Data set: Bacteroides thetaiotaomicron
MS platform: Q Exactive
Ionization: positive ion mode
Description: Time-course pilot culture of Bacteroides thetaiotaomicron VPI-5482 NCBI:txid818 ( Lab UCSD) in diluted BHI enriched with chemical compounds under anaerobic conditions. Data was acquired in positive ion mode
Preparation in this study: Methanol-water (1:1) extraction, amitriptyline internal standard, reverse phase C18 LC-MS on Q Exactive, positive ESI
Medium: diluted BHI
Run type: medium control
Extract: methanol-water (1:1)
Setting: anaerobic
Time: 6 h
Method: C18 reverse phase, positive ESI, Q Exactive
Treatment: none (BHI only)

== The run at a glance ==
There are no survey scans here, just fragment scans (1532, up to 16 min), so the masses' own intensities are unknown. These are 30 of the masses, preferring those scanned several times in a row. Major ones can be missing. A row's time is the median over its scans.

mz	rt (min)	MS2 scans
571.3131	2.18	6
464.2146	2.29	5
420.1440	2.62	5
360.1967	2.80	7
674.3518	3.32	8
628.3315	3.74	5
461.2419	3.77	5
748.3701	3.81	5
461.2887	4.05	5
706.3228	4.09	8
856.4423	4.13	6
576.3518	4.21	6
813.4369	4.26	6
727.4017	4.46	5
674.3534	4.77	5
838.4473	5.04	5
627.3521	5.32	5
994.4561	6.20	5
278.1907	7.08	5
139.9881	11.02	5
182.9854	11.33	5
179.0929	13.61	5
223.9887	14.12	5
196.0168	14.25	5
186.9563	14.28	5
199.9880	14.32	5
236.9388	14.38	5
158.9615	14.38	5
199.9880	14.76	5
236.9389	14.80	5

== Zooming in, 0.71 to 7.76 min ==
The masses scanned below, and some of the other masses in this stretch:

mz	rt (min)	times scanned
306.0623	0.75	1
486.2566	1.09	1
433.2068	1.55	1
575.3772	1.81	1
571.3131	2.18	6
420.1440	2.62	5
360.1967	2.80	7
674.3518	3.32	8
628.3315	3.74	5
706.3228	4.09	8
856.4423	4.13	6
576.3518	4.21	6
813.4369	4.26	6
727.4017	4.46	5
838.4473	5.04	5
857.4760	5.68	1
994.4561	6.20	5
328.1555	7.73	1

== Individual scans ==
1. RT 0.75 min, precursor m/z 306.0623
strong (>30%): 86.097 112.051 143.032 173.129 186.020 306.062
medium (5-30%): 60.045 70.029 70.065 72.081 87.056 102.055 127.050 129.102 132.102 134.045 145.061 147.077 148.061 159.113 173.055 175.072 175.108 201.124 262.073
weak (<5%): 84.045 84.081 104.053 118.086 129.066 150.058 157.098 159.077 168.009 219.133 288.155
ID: Ion C9H17NNaO7S+, likely [M+Na]+ of C9H17NO7S; structure open.
Ranked candidates for C9H17NO7S [M+Na]+:
  O=C(O)C1CSC(C(O)C(O)C(O)C(O)CO)N1 (0.15)
  O=CC(NC(CS)C(=O)O)C(O)C(O)C(O)CO (0.10)
  other (0.75)
Annotated peaks:
  60.045: C2H6NO+
  70.029: C3H4NO+
  70.065: C4H8N+
  72.081: C4H10N+
  84.045: C4H6NO+
  84.081: C5H10N+
  86.097: C5H12N+
  102.055: C4H8NO2+
  104.053: C4H10NS+
  118.086: C5H12NO2+
  132.102: C6H14NO2+
  134.045: C4H8NO4+
  143.032: C4H8NaO4+
  148.061: C5H10NO4+
  150.058: C5H12NO2S+
  168.009: C5H7NNaO2S+
  186.020: C5H9NNaO3S+
  262.073: C8H17NNaO5S+ (CO2 lost)
  306.062: precursor

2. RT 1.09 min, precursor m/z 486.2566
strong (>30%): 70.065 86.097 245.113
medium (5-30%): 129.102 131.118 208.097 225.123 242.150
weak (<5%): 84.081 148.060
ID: Ion formula C21H36N5O8+; adduct and structure open.
Annotated peaks:
  70.065: C4H8N+
  84.081: C5H10N+
  86.097: C5H12N+
  129.102: C6H13N2O+
  131.118: C6H15N2O+
  208.097: C11H14NO3+
  225.123: C11H17N2O3+
  242.150: C11H20N3O3+
  245.113: C10H17N2O5+

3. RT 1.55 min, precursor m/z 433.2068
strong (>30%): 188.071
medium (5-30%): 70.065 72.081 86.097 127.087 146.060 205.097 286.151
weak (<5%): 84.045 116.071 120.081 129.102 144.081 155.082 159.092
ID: Ion C21H29N4O6+, likely [M+H]+ of C21H28N4O6; structure open.
Annotated peaks:
  70.065: C4H8N+
  72.081: C4H10N+
  86.097: C5H12N+
  127.087: C6H11N2O+
  146.060: C9H8NO+
  155.082: C7H11N2O2+
  188.071: C11H10NO2+
  205.097: C11H13N2O2+

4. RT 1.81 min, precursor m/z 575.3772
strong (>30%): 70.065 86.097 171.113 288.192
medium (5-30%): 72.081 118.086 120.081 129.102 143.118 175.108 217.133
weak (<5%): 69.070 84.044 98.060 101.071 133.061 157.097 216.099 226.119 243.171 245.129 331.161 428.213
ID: Ion formula C26H51N6O8+; adduct and structure open.
Ranked candidates for C13H25N3O4 [2M+H]+:
  Leu-Gly-Val, CC(C)CC(N)C(=O)NCC(=O)NC(C(=O)O)C(C)C (0.06)
  Ile-Gly-Val, CCC(C)C(N)C(=O)NCC(=O)NC(C(=O)O)C(C)C (0.05)
  other (0.89)
Annotated peaks:
  69.070: C5H9+
  70.065: C4H8N+
  72.081: C4H10N+
  86.097: C5H12N+
  118.086: C5H12NO2+
  120.081: C8H10N+
  129.102: C6H13N2O+
  133.061: C4H9N2O3+
  143.118: C7H15N2O+
  171.113: C8H15N2O2+
  175.108: C7H15N2O3+
  217.133: C13H17N2O+
  245.129: C14H17N2O2+
  288.192: C13H26N3O4+
  331.161: C13H23N4O6+

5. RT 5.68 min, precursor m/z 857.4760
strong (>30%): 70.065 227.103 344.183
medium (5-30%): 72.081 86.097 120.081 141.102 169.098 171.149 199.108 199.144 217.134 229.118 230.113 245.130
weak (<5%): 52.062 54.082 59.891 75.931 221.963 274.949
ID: Ion formula C42H65N8O11+; adduct and structure open. Class: Carboxylic acids and derivatives.
Annotated peaks:
  70.065: C4H8N+
  72.081: C4H10N+
  86.097: C5H12N+
  120.081: C8H10N+
  141.102: C7H13N2O+
  169.098: C8H13N2O2+
  171.149: C9H19N2O+
  199.108: C9H15N2O3+
  199.144: C10H19N2O2+
  217.134: C13H17N2O+
  221.963: C3N3O9+
  227.103: C10H15N2O4+
  229.118: C10H17N2O4+
  230.113: C9H16N3O4+

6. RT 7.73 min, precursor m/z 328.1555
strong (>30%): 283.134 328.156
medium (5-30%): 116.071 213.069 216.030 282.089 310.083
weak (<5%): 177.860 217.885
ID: Ion C14H27NNaO4S+, likely [M+Na]+ of C14H27NO4S; structure open. Class: Carboxylic acids and derivatives. This ion alone may not settle the call.
Annotated peaks:
  116.071: C5H10NO2+
  216.030: C6H11NNaO4S+
  283.134: C13H24NaO3S+ (CH3NO lost)
  328.156: precursor

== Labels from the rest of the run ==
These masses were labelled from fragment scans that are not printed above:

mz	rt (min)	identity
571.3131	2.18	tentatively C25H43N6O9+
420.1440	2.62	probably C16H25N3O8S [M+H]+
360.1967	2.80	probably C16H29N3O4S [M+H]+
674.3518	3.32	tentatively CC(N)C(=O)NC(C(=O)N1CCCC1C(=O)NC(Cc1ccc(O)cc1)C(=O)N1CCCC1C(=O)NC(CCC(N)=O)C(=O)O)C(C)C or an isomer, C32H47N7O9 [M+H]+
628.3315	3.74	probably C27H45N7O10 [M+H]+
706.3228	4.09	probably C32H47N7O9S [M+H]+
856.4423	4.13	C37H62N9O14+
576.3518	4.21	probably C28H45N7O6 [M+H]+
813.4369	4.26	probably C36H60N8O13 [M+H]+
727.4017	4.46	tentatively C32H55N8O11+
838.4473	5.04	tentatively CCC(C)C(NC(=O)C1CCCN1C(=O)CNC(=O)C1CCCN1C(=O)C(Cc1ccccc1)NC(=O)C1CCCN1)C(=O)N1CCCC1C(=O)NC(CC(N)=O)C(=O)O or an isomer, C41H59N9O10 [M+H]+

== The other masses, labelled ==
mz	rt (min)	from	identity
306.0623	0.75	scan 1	probably C9H17NO7S [M+Na]+
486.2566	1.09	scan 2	C21H36N5O8+
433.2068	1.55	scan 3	probably C21H28N4O6 [M+H]+
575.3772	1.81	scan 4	C26H51N6O8+
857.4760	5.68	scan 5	C42H65N8O11+
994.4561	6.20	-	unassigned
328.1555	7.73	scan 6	probably C14H27NO4S [M+Na]+